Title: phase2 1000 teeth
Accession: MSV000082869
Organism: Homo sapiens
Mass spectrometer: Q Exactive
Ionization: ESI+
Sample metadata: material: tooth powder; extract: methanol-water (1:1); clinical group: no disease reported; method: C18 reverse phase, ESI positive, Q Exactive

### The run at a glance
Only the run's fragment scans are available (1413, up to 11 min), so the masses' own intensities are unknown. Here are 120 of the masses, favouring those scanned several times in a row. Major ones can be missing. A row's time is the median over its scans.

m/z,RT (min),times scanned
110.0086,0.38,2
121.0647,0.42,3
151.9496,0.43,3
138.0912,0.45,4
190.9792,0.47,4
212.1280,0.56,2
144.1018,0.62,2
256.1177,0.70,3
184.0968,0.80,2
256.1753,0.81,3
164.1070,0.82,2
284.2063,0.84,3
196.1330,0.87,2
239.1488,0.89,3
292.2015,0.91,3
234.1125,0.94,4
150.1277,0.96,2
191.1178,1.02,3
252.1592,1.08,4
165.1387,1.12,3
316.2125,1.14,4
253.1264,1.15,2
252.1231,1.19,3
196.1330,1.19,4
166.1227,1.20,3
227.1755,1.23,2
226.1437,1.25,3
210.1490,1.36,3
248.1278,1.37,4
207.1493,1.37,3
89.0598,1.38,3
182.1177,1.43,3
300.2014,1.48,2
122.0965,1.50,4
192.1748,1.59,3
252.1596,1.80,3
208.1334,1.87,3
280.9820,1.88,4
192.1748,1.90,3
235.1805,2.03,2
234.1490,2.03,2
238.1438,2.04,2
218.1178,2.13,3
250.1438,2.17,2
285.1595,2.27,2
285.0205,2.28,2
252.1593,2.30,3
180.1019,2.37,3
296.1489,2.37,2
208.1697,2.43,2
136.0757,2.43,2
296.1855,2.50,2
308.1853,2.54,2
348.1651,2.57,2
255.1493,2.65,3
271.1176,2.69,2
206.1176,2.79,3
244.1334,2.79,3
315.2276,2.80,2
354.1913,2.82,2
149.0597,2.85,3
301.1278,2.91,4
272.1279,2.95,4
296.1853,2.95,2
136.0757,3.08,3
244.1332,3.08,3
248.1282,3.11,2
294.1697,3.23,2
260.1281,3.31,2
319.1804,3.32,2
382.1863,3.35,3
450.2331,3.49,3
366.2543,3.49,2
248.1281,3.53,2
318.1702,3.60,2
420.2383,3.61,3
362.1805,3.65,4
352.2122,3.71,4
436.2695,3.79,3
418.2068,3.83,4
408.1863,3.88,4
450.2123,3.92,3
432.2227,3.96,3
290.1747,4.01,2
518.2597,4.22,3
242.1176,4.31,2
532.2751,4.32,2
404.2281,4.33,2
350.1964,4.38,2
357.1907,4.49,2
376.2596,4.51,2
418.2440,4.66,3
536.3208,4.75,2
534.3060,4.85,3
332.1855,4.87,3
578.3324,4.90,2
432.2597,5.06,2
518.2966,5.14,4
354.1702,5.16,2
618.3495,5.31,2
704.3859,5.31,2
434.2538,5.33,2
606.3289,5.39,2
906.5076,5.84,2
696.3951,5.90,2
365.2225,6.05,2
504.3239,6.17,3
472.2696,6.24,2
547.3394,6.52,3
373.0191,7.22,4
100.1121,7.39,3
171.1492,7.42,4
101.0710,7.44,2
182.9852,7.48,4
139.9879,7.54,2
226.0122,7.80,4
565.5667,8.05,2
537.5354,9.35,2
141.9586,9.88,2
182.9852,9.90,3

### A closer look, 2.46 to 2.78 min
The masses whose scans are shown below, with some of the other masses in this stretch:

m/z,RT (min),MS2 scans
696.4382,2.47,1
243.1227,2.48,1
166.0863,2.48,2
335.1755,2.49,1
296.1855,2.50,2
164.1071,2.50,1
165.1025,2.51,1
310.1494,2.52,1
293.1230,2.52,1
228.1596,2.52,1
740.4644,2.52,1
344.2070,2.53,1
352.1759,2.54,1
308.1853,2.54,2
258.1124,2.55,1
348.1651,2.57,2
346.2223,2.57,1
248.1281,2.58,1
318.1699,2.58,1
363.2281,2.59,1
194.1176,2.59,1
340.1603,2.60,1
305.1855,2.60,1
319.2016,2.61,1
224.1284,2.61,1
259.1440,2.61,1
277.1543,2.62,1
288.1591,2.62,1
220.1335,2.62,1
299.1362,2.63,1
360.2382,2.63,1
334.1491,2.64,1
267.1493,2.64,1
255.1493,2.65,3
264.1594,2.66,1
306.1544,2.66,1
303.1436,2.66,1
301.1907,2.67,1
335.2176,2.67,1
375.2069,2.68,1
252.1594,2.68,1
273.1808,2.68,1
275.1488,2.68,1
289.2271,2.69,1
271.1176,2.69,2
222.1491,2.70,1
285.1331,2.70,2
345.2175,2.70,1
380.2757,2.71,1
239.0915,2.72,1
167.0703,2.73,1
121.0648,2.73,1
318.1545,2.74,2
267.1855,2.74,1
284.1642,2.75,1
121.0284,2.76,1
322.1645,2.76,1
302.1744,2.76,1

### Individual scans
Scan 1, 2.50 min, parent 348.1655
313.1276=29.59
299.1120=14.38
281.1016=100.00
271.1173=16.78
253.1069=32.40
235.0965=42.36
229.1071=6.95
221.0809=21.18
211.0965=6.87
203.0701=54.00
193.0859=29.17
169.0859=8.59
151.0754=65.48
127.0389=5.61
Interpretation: Likely formula C15H22O8 ([M+NH4]+, ion C15H26NO8+).
Peak assignments:
m/z 127.0389 C6H7O3+
m/z 151.0754 C9H11O2+
m/z 169.0859 C9H13O3+
m/z 203.0701 C12H11O3+
m/z 211.0965 C11H15O4+
m/z 221.0809 C12H13O4+
m/z 229.1071 C11H17O5+
m/z 235.0965 C13H15O4+
m/z 253.1069 C13H17O5+
m/z 271.1173 C13H19O6+ (C2H7NO2 lost)
m/z 281.1016 C14H17O6+
m/z 299.1120 C14H19O7+
m/z 313.1276 C15H21O7+ (H2O + NH3 lost)

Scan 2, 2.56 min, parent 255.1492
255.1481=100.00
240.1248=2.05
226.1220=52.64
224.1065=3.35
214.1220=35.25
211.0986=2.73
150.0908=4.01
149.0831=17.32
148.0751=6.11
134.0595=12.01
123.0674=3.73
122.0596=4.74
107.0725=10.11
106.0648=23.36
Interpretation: The ion is C16H19N2O+.
Peak assignments:
m/z 106.0648 C7H8N+
m/z 107.0725 C7H9N+•
m/z 122.0596 C7H8NO+
m/z 134.0595 C8H8NO+
m/z 148.0751 C9H10NO+
m/z 149.0831 C9H11NO+•
m/z 150.0908 C9H12NO+
m/z 214.1220 C14H16NO+ (C2H3N lost)
m/z 224.1065 C15H14NO+ (CH5N lost)
m/z 226.1220 C15H16NO+ (CH3N lost)
m/z 255.1481 C16H19N2O+ (precursor)

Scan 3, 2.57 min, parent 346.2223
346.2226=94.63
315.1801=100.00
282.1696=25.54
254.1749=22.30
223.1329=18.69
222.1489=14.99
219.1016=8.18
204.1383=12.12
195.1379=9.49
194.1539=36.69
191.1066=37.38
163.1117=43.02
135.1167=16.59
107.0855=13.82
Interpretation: Best ion formula, uncertain: C17H32NO6+.
Peak assignments:
m/z 107.0855 C8H11+
m/z 135.1167 C10H15+
m/z 163.1117 C11H15O+
m/z 194.1539 C12H20NO+
m/z 195.1379 C12H19O2+
m/z 254.1749 C14H24NO3+ (C3H8O3 lost)
m/z 282.1696 C15H24NO4+
m/z 315.1801 C16H27O6+ (CH5N lost)
m/z 346.2226 C17H32NO6+ (precursor)

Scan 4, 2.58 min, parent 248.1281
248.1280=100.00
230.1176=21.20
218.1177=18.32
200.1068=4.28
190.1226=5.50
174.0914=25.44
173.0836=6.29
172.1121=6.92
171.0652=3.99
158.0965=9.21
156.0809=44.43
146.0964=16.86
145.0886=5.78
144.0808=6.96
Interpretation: Likely formula C14H17NO3 ([M+H]+, ion C14H18NO3+).
Peak assignments:
m/z 144.0808 C10H10N+
m/z 145.0886 C10H11N+•
m/z 146.0964 C10H12N+
m/z 156.0809 C11H10N+ (C3H8O3 lost)
m/z 158.0965 C11H12N+ (C3H6O3 lost)
m/z 172.1121 C12H14N+ (C2H4O3 lost)
m/z 173.0836 C11H11NO+•
m/z 174.0914 C11H12NO+ (C3H6O2 lost)
m/z 190.1226 C12H16NO+ (C2H2O2 lost)
m/z 200.1068 C13H14NO+ (CH4O2 lost)
m/z 218.1177 C13H16NO2+ (CH2O lost)
m/z 230.1176 C14H16NO2+ (H2O lost)
m/z 248.1280 C14H18NO3+ (precursor)

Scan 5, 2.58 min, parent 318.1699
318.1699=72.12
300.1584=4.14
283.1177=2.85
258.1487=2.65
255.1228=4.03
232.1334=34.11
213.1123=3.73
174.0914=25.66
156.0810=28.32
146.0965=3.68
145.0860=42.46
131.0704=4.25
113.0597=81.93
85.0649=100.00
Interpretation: The ion is C18H24NO4+.
Peak assignments:
m/z 85.0649 C5H9O+
m/z 113.0597 C6H9O2+
m/z 131.0704 C6H11O3+
m/z 145.0860 C7H13O3+
m/z 156.0810 C11H10N+
m/z 174.0914 C11H12NO+
m/z 232.1334 C14H18NO2+ (C4H6O2 lost)
m/z 300.1584 C18H22NO3+ (H2O lost)
m/z 318.1699 C18H24NO4+ (precursor)

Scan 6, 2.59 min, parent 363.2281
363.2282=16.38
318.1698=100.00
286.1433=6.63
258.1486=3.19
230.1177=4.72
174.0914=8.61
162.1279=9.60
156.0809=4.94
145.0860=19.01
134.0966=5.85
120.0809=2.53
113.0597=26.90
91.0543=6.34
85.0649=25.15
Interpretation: Best ion formula, uncertain: C20H31N2O4+.
Peak assignments:
m/z 85.0649 C5H9O+
m/z 91.0543 C7H7+
m/z 113.0597 C6H9O2+
m/z 134.0966 C9H12N+
m/z 145.0860 C7H13O3+
m/z 156.0809 C11H10N+
m/z 162.1279 C11H16N+
m/z 174.0914 C11H12NO+
m/z 230.1177 C14H16NO2+
m/z 286.1433 C17H20NO3+
m/z 318.1698 C18H24NO4+ (C2H7N lost)
m/z 363.2282 C20H31N2O4+ (precursor)

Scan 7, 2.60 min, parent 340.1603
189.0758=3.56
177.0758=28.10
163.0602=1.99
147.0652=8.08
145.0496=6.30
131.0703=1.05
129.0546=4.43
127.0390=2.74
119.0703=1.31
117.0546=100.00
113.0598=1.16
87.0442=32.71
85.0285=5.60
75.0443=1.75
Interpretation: Formula only (level 4): ion C13H26NO9+; adduct uncertain.
Peak assignments:
m/z 85.0285 C4H5O2+
m/z 87.0442 C4H7O2+
m/z 117.0546 C5H9O3+
m/z 129.0546 C6H9O3+
m/z 145.0496 C6H9O4+
m/z 147.0652 C6H11O4+
m/z 177.0758 C7H13O5+

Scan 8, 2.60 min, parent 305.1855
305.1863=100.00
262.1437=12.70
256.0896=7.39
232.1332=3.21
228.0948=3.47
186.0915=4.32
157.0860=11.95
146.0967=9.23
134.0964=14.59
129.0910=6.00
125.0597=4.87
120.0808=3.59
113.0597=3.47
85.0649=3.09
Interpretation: The ion is C17H25N2O3+. Another ion of the same compound would help confirm this.
Peak assignments:
m/z 85.0649 C5H9O+
m/z 113.0597 C6H9O2+
m/z 120.0808 C8H10N+
m/z 125.0597 C7H9O2+
m/z 129.0910 C7H13O2+
m/z 134.0964 C9H12N+
m/z 146.0967 C10H12N+
m/z 157.0860 C8H13O3+
m/z 186.0915 C12H12NO+
m/z 232.1332 C14H18NO2+ (C3H7NO lost)
m/z 262.1437 C15H20NO3+ (C2H5N lost)
m/z 305.1863 C17H25N2O3+ (precursor)

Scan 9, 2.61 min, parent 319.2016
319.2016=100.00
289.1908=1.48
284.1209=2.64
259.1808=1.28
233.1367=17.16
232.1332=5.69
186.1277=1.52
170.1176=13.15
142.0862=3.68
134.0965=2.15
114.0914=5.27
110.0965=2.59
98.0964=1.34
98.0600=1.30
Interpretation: Best ion formula, uncertain: C18H27N2O3+.
Ranked candidates for C18H26N2O3 [M+H]+:
CCOC(=O)C1CCCN(CCC(=O)Nc2cccc(C)c2)C1, p=8%
CCOC(=O)C1CCCN(CCC(=O)Nc2ccc(C)cc2)C1, p=4%
not listed, p=88%
Peak assignments:
m/z 98.0600 C5H8NO+
m/z 98.0964 C6H12N+
m/z 110.0965 C7H12N+
m/z 114.0914 C6H12NO+
m/z 134.0965 C9H12N+
m/z 142.0862 C7H12NO2+
m/z 170.1176 C9H16NO2+
m/z 186.1277 C13H16N+
m/z 232.1332 C14H18NO2+ (C4H9NO lost)
m/z 259.1808 C16H23N2O+ (C2H4O2 lost)
m/z 289.1908 C17H25N2O2+ (CH2O lost)
m/z 319.2016 C18H27N2O3+ (precursor)

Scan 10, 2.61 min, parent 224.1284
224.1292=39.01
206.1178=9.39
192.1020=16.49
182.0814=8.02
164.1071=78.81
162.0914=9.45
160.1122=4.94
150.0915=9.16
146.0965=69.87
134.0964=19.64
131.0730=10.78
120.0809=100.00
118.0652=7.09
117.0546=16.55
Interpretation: The ion is C12H18NO3+.
Peak assignments:
m/z 117.0546 C5H9O3+
m/z 118.0652 C8H8N+
m/z 120.0809 C8H10N+
m/z 131.0730 C9H9N+•
m/z 134.0964 C9H12N+ (C3H6O3 lost)
m/z 146.0965 C10H12N+ (C2H6O3 lost)
m/z 150.0915 C9H12NO+ (C3H6O2 lost)
m/z 160.1122 C11H14N+ (CH2O2 + H2O lost)
m/z 162.0914 C10H12NO+ (C2H6O2 lost)
m/z 164.1071 C10H14NO+ (C2H4O2 lost)
m/z 182.0814 C9H12NO3+ (C3H6 lost)
m/z 192.1020 C11H14NO2+ (CH4O lost)
m/z 206.1178 C12H16NO2+ (H2O lost)
m/z 224.1292 C12H18NO3+ (precursor)

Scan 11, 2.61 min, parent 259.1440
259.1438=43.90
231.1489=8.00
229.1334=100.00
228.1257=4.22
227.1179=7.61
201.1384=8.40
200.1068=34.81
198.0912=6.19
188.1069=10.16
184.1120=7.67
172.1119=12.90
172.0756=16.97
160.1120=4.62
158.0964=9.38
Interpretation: The ion is C15H19N2O2+.
Peak assignments:
m/z 158.0964 C11H12N+
m/z 160.1120 C11H14N+ (C4H5NO2 lost)
m/z 172.0756 C11H10NO+ (C4H9NO lost)
m/z 172.1119 C12H14N+ (C3H5NO2 lost)
m/z 184.1120 C13H14N+ (C2H5NO2 lost)
m/z 188.1069 C12H14NO+ (C3H5NO lost)
m/z 198.0912 C13H12NO+ (C2H7NO lost)
m/z 200.1068 C13H14NO+ (C2H5NO lost)
m/z 201.1384 C13H17N2+ (C2H2O2 lost)
m/z 227.1179 C14H15N2O+ (CH4O lost)
m/z 229.1334 C14H17N2O+ (CH2O lost)
m/z 231.1489 C14H19N2O+ (CO lost)
m/z 259.1438 C15H19N2O2+ (precursor)

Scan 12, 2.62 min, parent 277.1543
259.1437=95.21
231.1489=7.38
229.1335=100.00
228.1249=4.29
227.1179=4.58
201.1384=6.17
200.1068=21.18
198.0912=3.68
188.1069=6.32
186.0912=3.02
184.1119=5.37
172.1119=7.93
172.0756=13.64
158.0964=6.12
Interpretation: Likely formula C15H20N2O3 ([M+H]+, ion C15H21N2O3+).
Peak assignments:
m/z 158.0964 C11H12N+
m/z 172.0756 C11H10NO+
m/z 172.1119 C12H14N+
m/z 184.1119 C13H14N+ (C2H7NO3 lost)
m/z 188.1069 C12H14NO+ (C3H7NO2 lost)
m/z 200.1068 C13H14NO+ (C2H7NO2 lost)
m/z 201.1384 C13H17N2+ (C2H4O3 lost)
m/z 227.1179 C14H15N2O+
m/z 229.1335 C14H17N2O+ (CH4O2 lost)
m/z 231.1489 C14H19N2O+ (CH2O2 lost)
m/z 259.1437 C15H19N2O2+ (H2O lost)

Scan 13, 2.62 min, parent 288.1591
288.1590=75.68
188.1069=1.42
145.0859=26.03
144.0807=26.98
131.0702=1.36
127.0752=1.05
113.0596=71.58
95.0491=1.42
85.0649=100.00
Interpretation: The ion is C17H22NO3+. Class: Indoles and derivatives.
Peak assignments:
m/z 85.0649 C5H9O+
m/z 113.0596 C6H9O2+
m/z 144.0807 C10H10N+
m/z 145.0859 C7H13O3+
m/z 288.1590 C17H22NO3+ (precursor)

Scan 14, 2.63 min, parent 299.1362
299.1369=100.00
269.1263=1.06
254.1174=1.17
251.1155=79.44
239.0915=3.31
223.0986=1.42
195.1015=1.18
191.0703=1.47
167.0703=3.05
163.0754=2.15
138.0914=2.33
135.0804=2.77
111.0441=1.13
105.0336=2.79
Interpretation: Elutes with scan 12, and together they fit one molecule, C15H20N2O3, as [M+H]+ there and [M+Na]+ here. That would make the ion C15H20N2NaO3+.
Peak assignments:
m/z 251.1155 C14H16N2NaO+ (CH4O2 lost)
m/z 299.1369 C15H20N2NaO3+ (precursor)

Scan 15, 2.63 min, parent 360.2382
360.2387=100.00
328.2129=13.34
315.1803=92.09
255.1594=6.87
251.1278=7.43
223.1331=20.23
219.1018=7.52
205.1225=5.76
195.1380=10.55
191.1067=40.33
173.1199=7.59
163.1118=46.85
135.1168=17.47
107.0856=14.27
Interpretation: Best ion formula, uncertain: C18H34NO6+. This spectrum alone may not be enough to confirm it.
Peak assignments:
m/z 107.0856 C8H11+
m/z 135.1168 C10H15+
m/z 163.1118 C11H15O+
m/z 191.1067 C12H15O2+
m/z 195.1380 C12H19O2+
m/z 255.1594 C14H23O4+
m/z 315.1803 C16H27O6+ (C2H7N lost)
m/z 328.2129 C17H30NO5+ (CH4O lost)
m/z 360.2387 C18H34NO6+ (precursor)

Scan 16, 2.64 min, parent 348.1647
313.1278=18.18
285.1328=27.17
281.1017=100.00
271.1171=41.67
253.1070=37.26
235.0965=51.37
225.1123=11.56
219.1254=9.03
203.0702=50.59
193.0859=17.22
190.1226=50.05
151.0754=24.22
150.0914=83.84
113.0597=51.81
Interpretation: Best ion formula, uncertain: C15H26NO8+.
Peak assignments:
m/z 113.0597 C6H9O2+
m/z 150.0914 C9H12NO+
m/z 151.0754 C9H11O2+
m/z 190.1226 C12H16NO+
m/z 203.0702 C12H11O3+
m/z 225.1123 C12H17O4+
m/z 235.0965 C13H15O4+
m/z 253.1070 C13H17O5+
m/z 271.1171 C13H19O6+ (C2H7NO2 lost)
m/z 281.1017 C14H17O6+
m/z 285.1328 C14H21O6+ (CH5NO2 lost)
m/z 313.1278 C15H21O7+ (H2O + NH3 lost)

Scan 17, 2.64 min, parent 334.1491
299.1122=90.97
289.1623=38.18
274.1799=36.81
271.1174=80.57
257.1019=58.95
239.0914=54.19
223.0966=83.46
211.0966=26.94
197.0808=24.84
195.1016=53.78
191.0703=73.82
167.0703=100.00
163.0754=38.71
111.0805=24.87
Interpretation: Best ion formula, uncertain: C14H24NO8+.
Peak assignments:
m/z 111.0805 C7H11O+
m/z 163.0754 C10H11O2+
m/z 167.0703 C9H11O3+
m/z 191.0703 C11H11O3+
m/z 195.1016 C11H15O3+
m/z 197.0808 C10H13O4+
m/z 211.0966 C11H15O4+
m/z 223.0966 C12H15O4+
m/z 239.0914 C12H15O5+
m/z 257.1019 C12H17O6+ (C2H7NO2 lost)
m/z 271.1174 C13H19O6+ (CH5NO2 lost)
m/z 299.1122 C14H19O7+ (H2O + NH3 lost)

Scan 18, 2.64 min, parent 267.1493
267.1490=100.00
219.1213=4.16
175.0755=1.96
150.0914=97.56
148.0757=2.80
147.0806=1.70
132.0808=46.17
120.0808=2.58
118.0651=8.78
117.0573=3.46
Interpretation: The ion is C17H19N2O+.
Peak assignments:
m/z 118.0651 C8H8N+
m/z 132.0808 C9H10N+
m/z 150.0914 C9H12NO+
m/z 267.1490 C17H19N2O+ (precursor)

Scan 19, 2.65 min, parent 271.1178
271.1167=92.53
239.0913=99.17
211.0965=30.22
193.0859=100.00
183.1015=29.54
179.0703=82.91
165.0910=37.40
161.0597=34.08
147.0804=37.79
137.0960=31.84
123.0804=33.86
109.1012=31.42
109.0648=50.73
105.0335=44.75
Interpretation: The ion is C13H19O6+.
Peak assignments:
m/z 105.0335 C7H5O+
m/z 109.0648 C7H9O+
m/z 109.1012 C8H13+
m/z 123.0804 C8H11O+
m/z 137.0960 C9H13O+
m/z 147.0804 C10H11O+
m/z 161.0597 C10H9O2+
m/z 165.0910 C10H13O2+
m/z 179.0703 C10H11O3+ (C3H8O3 lost)
m/z 183.1015 C10H15O3+ (C3H4O3 lost)
m/z 193.0859 C11H13O3+ (C2H6O3 lost)
m/z 211.0965 C11H15O4+ (C2H4O2 lost)
m/z 239.0913 C12H15O5+ (CH4O lost)
m/z 271.1167 C13H19O6+ (precursor)

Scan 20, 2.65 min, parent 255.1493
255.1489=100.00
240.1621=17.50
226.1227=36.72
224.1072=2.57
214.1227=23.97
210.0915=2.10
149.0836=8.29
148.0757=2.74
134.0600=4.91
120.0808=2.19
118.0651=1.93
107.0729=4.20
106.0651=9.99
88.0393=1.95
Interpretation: The ion is C16H19N2O+.
Peak assignments:
m/z 106.0651 C7H8N+
m/z 107.0729 C7H9N+•
m/z 118.0651 C8H8N+
m/z 120.0808 C8H10N+
m/z 134.0600 C8H8NO+
m/z 148.0757 C9H10NO+
m/z 149.0836 C9H11NO+•
m/z 210.0915 C14H12NO+ (C2H7N lost)
m/z 214.1227 C14H16NO+ (C2H3N lost)
m/z 224.1072 C15H14NO+ (CH5N lost)
m/z 226.1227 C15H16NO+ (CH3N lost)
m/z 255.1489 C16H19N2O+ (precursor)

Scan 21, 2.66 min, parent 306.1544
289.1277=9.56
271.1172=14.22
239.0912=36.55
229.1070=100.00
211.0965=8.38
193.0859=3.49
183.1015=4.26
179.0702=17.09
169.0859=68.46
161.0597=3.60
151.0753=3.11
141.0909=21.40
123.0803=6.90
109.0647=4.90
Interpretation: Likely formula C13H20O7 ([M+NH4]+, ion C13H24NO7+).
Peak assignments:
m/z 109.0647 C7H9O+
m/z 123.0803 C8H11O+
m/z 141.0909 C8H13O2+
m/z 169.0859 C9H13O3+
m/z 179.0702 C10H11O3+
m/z 183.1015 C10H15O3+
m/z 211.0965 C11H15O4+
m/z 229.1070 C11H17O5+ (C2H7NO2 lost)
m/z 239.0912 C12H15O5+
m/z 271.1172 C13H19O6+ (H2O + NH3 lost)
m/z 289.1277 C13H21O7+ (NH3 lost)

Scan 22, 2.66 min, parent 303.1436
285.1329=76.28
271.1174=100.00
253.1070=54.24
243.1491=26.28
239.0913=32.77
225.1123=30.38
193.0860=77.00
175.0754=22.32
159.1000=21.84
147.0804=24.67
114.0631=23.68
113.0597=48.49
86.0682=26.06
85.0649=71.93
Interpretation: Likely formula C14H22O7 ([M+H]+, ion C14H23O7+).
Peak assignments:
m/z 85.0649 C5H9O+
m/z 113.0597 C6H9O2+
m/z 147.0804 C10H11O+
m/z 175.0754 C11H11O2+
m/z 193.0860 C11H13O3+
m/z 225.1123 C12H17O4+ (C2H6O3 lost)
m/z 239.0913 C12H15O5+
m/z 253.1070 C13H17O5+
m/z 271.1174 C13H19O6+ (CH4O lost)
m/z 285.1329 C14H21O6+ (H2O lost)

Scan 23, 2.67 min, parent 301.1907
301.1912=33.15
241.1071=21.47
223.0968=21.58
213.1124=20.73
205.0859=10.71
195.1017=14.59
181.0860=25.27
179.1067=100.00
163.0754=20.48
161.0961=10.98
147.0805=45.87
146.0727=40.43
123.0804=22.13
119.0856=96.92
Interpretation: Likely formula C18H24N2O2 ([M+H]+, ion C18H25N2O2+).
Peak assignments:
m/z 119.0856 C9H11+
m/z 123.0804 C8H11O+
m/z 146.0727 C10H10O+•
m/z 147.0805 C10H11O+
m/z 161.0961 C11H13O+
m/z 163.0754 C10H11O2+
m/z 179.1067 C11H15O2+
m/z 301.1912 C18H25N2O2+ (precursor)

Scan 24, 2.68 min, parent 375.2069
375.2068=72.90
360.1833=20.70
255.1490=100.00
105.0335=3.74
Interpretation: Likely formula C24H26N2O2 ([M+H]+, ion C24H27N2O2+).
Ranked candidates for C24H26N2O2 [M+H]+:
c1ccc(C2COC(C3CCCCC3C3=NC(c4ccccc4)CO3)=N2)cc1, p=18%
not listed, p=82%
Peak assignments:
m/z 255.1490 C16H19N2O+
m/z 360.1833 C23H24N2O2+•
m/z 375.2068 C24H27N2O2+ (precursor)

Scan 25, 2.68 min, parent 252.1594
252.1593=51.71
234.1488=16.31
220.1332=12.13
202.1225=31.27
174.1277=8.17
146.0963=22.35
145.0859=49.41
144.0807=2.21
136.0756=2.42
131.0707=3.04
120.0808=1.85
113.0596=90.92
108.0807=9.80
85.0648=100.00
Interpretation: The ion is C14H22NO3+.
Peak assignments:
m/z 85.0648 C5H9O+
m/z 108.0807 C7H10N+
m/z 113.0596 C6H9O2+
m/z 145.0859 C7H13O3+
m/z 146.0963 C10H12N+
m/z 174.1277 C12H16N+ (C2H6O3 lost)
m/z 202.1225 C13H16NO+
m/z 220.1332 C13H18NO2+ (CH4O lost)
m/z 234.1488 C14H20NO2+ (H2O lost)
m/z 252.1593 C14H22NO3+ (precursor)

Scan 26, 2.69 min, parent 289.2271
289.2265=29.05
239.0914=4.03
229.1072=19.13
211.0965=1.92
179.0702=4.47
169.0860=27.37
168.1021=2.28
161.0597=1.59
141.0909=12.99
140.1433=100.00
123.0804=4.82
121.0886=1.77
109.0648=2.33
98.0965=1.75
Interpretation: [M+H]+ of C18H28N2O; probably Bupivacaine, CCCCN1CCCCC1C(=O)Nc1c(C)cccc1C or a near isomer. Class: Carboxylic acids and derivatives.
Ranked candidates for C18H28N2O [M+H]+:
Bupivacaine, CCCCN1CCCCC1C(=O)Nc1c(C)cccc1C, p=44%
not listed, p=56%
Peak assignments:
m/z 123.0804 C8H11O+
m/z 140.1433 C9H18N+
m/z 289.2265 C18H29N2O+ (precursor)

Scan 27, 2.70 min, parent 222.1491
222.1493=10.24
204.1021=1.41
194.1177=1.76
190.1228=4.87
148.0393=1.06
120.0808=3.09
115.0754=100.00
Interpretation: Best ion formula, uncertain: C13H20NO2+.
Peak assignments:
m/z 115.0754 C6H11O2+
m/z 190.1228 C12H16NO+ (CH4O lost)
m/z 222.1493 C13H20NO2+ (precursor)

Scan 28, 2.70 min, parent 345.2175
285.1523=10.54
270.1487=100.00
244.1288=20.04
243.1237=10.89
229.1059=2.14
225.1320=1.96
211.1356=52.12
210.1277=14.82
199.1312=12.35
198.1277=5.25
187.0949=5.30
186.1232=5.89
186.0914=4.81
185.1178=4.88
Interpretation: Best ion formula, uncertain: C20H29N2O3+.
Peak assignments:
m/z 185.1178 C10H17O3+
m/z 186.0914 C12H12NO+
m/z 198.1277 C14H16N+
m/z 210.1277 C15H16N+
m/z 211.1356 C15H17N+•
m/z 270.1487 C17H20NO2+ (C3H9NO lost)

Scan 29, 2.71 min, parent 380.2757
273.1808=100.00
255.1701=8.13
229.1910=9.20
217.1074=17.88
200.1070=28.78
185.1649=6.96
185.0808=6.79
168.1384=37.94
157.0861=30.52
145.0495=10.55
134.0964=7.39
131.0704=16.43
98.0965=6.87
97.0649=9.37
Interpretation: By mass alone: 168.1384 C10H18NO+, 157.0861 C8H13O3+, 134.0964 C9H12N+, 131.0704 C6H11O3+, 98.0965 C6H12N+, 97.0649 C6H9O+.

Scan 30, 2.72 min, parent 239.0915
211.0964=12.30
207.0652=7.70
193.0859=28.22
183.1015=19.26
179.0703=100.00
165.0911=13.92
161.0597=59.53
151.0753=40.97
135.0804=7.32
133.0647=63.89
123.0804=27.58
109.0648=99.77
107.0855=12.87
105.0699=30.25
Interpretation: The ion is C12H15O5+.
Peak assignments:
m/z 105.0699 C8H9+
m/z 107.0855 C8H11+
m/z 109.0648 C7H9O+
m/z 123.0804 C8H11O+
m/z 133.0647 C9H9O+
m/z 135.0804 C9H11O+
m/z 151.0753 C9H11O2+ (C3H4O3 lost)
m/z 161.0597 C10H9O2+ (C2H6O3 lost)
m/z 165.0911 C10H13O2+ (C2H2O3 lost)
m/z 179.0703 C10H11O3+ (C2H4O2 lost)
m/z 183.1015 C10H15O3+ (C2O2 lost)
m/z 193.0859 C11H13O3+ (CH2O2 lost)
m/z 207.0652 C11H11O4+ (CH4O lost)
m/z 211.0964 C11H15O4+ (CO lost)

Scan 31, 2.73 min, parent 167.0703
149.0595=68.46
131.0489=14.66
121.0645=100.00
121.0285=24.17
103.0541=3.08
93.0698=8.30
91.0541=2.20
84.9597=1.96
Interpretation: Likely formula C9H10O3 ([M+H]+, ion C9H11O3+).
Ranked candidates for C9H10O3 [M+H]+:
3-(3-Hydroxyphenyl)propionic acid, O=C(O)CCc1cccc(O)c1, p=36%
3-(2-hydroxyphenyl)propanoate, O=C(O)CCc1ccccc1O, p=18%
3-Methoxyphenylacetic acid, COc1cccc(CC(=O)O)c1, p=9%
COc1cccc(O)c1C(C)=O, p=4%
3-phenyllactic acid, O=C(O)C(O)Cc1ccccc1, p=3%
not listed, p=30%
Peak assignments:
m/z 93.0698 C7H9+ (C2H2O3 lost)
m/z 121.0285 C7H5O2+ (C2H6O lost)
m/z 121.0645 C8H9O+ (CH2O2 lost)
m/z 131.0489 C9H7O+ (2 H2O lost)
m/z 149.0595 C9H9O2+ (H2O lost)

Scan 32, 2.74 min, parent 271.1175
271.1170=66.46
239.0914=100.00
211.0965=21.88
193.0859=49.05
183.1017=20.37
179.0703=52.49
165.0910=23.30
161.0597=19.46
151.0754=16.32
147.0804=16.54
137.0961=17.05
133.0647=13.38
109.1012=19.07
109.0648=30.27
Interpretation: Elutes with scan 21, and together they fit one molecule, C13H20O7, as [M+NH4]+ there and [M+H-H2O]+ here. That would make the ion C13H19O6+.
Peak assignments:
m/z 109.0648 C7H9O+
m/z 109.1012 C8H13+
m/z 133.0647 C9H9O+
m/z 137.0961 C9H13O+
m/z 147.0804 C10H11O+
m/z 151.0754 C9H11O2+
m/z 161.0597 C10H9O2+
m/z 165.0910 C10H13O2+
m/z 179.0703 C10H11O3+ (C3H8O3 lost)
m/z 183.1017 C10H15O3+ (C3H4O3 lost)
m/z 193.0859 C11H13O3+ (C2H6O3 lost)
m/z 211.0965 C11H15O4+ (C2H4O2 lost)
m/z 239.0914 C12H15O5+ (CH4O lost)
m/z 271.1170 C13H19O6+ (precursor)

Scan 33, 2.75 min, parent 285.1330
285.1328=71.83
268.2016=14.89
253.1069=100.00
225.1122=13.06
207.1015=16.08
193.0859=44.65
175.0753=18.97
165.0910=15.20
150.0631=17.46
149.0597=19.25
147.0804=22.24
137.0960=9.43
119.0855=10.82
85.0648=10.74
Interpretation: Elutes with scan 22, and together they fit one molecule, C14H22O7, as [M+H]+ there and [M+H-H2O]+ here. From this scan alone: Neutral losses: CH4O to 253.1069, C2H4O2 to 225.1122. Candidate ion formulas, none certain: C14H21O6+, score 0.63. If right, neutral C14H20O6, [M+H]+. Under C14H21O6+: fragment formulas: 253.1069 C13H17O5+, 225.1122 C12H17O4+, 207.1015 C12H15O3+, 193.0859 C11H13O3+, 175.0753 C11H11O2+, 165.0910 C10H13O2+, 149.0597 C9H9O2+, 147.0804 C10H11O+, 137.0960 C9H13O+, 119.0855 C9H11+, 85.0648 C5H9O+.

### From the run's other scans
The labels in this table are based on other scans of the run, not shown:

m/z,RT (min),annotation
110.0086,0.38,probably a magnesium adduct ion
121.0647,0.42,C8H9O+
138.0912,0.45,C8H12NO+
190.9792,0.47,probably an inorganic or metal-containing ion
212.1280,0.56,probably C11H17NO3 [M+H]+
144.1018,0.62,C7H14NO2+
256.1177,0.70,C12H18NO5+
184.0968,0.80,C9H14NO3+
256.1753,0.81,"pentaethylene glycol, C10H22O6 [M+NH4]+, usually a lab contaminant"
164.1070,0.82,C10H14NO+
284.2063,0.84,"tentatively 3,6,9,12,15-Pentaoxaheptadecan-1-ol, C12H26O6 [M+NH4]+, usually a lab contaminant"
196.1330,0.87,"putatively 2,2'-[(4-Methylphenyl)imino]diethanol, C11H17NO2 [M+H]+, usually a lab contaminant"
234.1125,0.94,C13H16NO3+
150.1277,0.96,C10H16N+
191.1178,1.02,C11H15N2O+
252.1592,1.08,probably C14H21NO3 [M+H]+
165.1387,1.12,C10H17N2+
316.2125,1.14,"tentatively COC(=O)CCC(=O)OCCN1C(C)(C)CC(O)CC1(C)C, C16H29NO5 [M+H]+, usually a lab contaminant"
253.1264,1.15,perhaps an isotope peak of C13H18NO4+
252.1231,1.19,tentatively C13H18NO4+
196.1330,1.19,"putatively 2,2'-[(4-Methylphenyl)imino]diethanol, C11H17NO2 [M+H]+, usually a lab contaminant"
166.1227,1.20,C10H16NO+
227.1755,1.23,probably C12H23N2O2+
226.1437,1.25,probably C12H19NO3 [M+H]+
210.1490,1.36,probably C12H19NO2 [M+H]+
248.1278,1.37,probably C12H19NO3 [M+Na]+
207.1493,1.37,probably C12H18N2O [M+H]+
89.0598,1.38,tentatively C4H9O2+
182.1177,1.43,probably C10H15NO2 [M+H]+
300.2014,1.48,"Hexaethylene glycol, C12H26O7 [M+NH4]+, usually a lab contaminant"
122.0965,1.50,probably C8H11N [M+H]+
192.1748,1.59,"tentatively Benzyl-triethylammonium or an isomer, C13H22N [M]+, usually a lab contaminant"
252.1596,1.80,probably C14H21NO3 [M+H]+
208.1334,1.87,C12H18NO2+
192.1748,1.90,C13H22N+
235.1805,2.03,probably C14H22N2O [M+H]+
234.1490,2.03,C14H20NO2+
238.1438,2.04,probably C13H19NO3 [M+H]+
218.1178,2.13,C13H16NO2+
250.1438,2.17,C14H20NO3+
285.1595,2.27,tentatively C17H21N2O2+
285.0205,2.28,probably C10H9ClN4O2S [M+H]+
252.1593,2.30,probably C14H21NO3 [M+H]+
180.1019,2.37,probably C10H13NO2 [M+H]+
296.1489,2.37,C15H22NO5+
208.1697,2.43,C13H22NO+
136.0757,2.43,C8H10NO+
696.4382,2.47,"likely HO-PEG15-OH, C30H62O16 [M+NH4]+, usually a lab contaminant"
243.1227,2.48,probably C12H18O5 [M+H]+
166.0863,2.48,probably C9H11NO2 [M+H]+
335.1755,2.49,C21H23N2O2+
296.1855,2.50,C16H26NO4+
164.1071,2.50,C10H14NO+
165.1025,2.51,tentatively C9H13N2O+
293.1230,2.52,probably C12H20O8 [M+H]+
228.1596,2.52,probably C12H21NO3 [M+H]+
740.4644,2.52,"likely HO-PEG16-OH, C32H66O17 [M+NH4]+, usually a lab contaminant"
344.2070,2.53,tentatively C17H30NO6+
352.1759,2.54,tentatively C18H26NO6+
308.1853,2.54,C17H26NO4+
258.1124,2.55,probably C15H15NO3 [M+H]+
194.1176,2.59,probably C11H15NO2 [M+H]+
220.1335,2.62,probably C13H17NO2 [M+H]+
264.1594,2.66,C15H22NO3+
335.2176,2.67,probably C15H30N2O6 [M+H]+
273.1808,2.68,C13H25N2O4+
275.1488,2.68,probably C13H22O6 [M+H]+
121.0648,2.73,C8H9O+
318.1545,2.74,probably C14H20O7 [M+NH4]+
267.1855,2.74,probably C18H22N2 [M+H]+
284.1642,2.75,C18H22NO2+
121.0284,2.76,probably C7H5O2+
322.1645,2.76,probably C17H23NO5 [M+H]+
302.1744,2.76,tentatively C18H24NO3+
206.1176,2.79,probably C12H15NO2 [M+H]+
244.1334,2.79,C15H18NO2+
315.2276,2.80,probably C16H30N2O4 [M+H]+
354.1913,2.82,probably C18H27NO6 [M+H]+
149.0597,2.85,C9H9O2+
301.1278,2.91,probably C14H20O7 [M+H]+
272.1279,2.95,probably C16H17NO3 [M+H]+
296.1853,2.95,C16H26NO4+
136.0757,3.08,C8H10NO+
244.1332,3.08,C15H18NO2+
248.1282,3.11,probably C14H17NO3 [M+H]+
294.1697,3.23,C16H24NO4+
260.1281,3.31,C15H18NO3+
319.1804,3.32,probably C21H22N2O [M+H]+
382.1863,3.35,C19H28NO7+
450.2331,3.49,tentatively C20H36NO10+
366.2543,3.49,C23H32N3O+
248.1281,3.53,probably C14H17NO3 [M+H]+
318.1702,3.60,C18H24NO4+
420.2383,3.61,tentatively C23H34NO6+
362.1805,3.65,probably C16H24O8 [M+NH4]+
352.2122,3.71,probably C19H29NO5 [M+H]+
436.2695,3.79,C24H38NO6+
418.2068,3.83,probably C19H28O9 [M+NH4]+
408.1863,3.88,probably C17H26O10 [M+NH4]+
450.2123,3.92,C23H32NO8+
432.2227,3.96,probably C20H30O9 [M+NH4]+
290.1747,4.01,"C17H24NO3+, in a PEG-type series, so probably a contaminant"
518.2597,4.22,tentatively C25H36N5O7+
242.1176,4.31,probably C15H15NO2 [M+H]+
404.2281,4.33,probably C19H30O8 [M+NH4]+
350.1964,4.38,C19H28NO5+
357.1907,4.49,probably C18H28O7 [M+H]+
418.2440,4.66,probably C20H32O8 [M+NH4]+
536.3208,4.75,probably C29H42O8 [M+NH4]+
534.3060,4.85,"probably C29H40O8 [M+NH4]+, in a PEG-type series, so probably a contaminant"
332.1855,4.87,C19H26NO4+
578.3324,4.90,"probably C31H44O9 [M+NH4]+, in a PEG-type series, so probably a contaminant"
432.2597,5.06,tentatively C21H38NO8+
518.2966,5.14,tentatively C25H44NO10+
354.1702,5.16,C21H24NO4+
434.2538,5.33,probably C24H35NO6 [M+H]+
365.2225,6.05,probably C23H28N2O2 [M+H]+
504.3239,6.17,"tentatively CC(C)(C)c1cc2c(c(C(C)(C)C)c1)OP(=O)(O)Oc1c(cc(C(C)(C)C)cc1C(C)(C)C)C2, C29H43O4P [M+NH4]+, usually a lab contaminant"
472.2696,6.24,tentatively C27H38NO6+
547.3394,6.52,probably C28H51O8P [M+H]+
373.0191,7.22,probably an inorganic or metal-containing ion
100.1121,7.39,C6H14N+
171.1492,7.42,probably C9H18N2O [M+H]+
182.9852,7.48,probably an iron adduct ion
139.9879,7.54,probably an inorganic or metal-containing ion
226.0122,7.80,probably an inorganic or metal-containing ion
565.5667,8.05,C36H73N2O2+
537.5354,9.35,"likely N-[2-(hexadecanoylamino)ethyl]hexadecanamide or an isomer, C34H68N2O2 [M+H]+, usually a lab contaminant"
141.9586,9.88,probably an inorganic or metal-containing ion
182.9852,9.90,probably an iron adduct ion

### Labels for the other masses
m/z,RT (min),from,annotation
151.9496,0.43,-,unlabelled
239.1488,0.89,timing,"probably [M+H]+ of the molecule that gives 256.1753 (pentaethylene glycol), usually a lab contaminant"
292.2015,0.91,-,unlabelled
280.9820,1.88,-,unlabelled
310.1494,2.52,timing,probably [M+NH4]+ of the molecule that gives 293.1230 (C12H20O8)
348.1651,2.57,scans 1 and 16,probably C15H22O8 [M+NH4]+
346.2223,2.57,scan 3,tentatively C17H32NO6+
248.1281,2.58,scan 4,probably C14H17NO3 [M+H]+
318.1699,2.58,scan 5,C18H24NO4+
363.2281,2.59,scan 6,tentatively C20H31N2O4+
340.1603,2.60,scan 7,C13H26NO9+
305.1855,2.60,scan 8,probably C17H25N2O3+
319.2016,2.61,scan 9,tentatively C18H27N2O3+
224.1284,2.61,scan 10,C12H18NO3+
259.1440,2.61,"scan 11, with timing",probably [M+H-H2O]+ of the molecule that gives 277.1543 (C15H20N2O3)
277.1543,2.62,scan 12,probably C15H20N2O3 [M+H]+
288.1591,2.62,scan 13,C17H22NO3+
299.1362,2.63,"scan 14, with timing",probably [M+Na]+ of the molecule that gives 277.1543 (C15H20N2O3)
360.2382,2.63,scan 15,tentatively C18H34NO6+
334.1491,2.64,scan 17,tentatively C14H24NO8+
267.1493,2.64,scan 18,C17H19N2O+
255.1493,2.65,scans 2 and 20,C16H19N2O+
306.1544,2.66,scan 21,probably C13H20O7 [M+NH4]+
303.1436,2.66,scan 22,probably C14H22O7 [M+H]+
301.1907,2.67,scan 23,probably C18H24N2O2 [M+H]+
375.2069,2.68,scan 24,probably C24H26N2O2 [M+H]+
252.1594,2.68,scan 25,C14H22NO3+
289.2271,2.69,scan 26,"likely Bupivacaine or an isomer, C18H28N2O [M+H]+"
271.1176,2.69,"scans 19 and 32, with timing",probably [M+H-H2O]+ of the molecule that gives 306.1544 (C13H20O7)
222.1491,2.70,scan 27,tentatively C13H20NO2+
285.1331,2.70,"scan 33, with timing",probably [M+H-H2O]+ of the molecule that gives 303.1436 (C14H22O7)
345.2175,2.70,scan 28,tentatively C20H29N2O3+
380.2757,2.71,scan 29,unlabelled
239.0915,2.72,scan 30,C12H15O5+
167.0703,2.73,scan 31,probably C9H10O3 [M+H]+
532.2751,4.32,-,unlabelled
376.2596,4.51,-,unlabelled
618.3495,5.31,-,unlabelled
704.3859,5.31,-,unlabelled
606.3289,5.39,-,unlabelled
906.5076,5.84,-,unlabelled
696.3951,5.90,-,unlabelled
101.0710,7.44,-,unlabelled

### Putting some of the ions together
- At 0.81 min, 2 masses probably come from one molecule, pentaethylene glycol (C10H22O6), usually a lab contaminant: 256.1753 [M+NH4]+ and 239.1488 [M+H]+.
- At 2.52 min, 2 masses probably come from one molecule, C12H20O8: 293.1230 [M+H]+ and 310.1494 [M+NH4]+.
- At 2.62 min, 3 masses probably come from one molecule, C15H20N2O3: 277.1543 [M+H]+, 299.1362 [M+Na]+ and 259.1440 [M+H-H2O]+.
- At 2.66 min, 2 masses probably come from one molecule, C13H20O7: 306.1544 [M+NH4]+ and 271.1176 [M+H-H2O]+.
- At 2.66 min, 2 masses probably come from one molecule, C14H22O7: 303.1436 [M+H]+ and 285.1331 [M+H-H2O]+.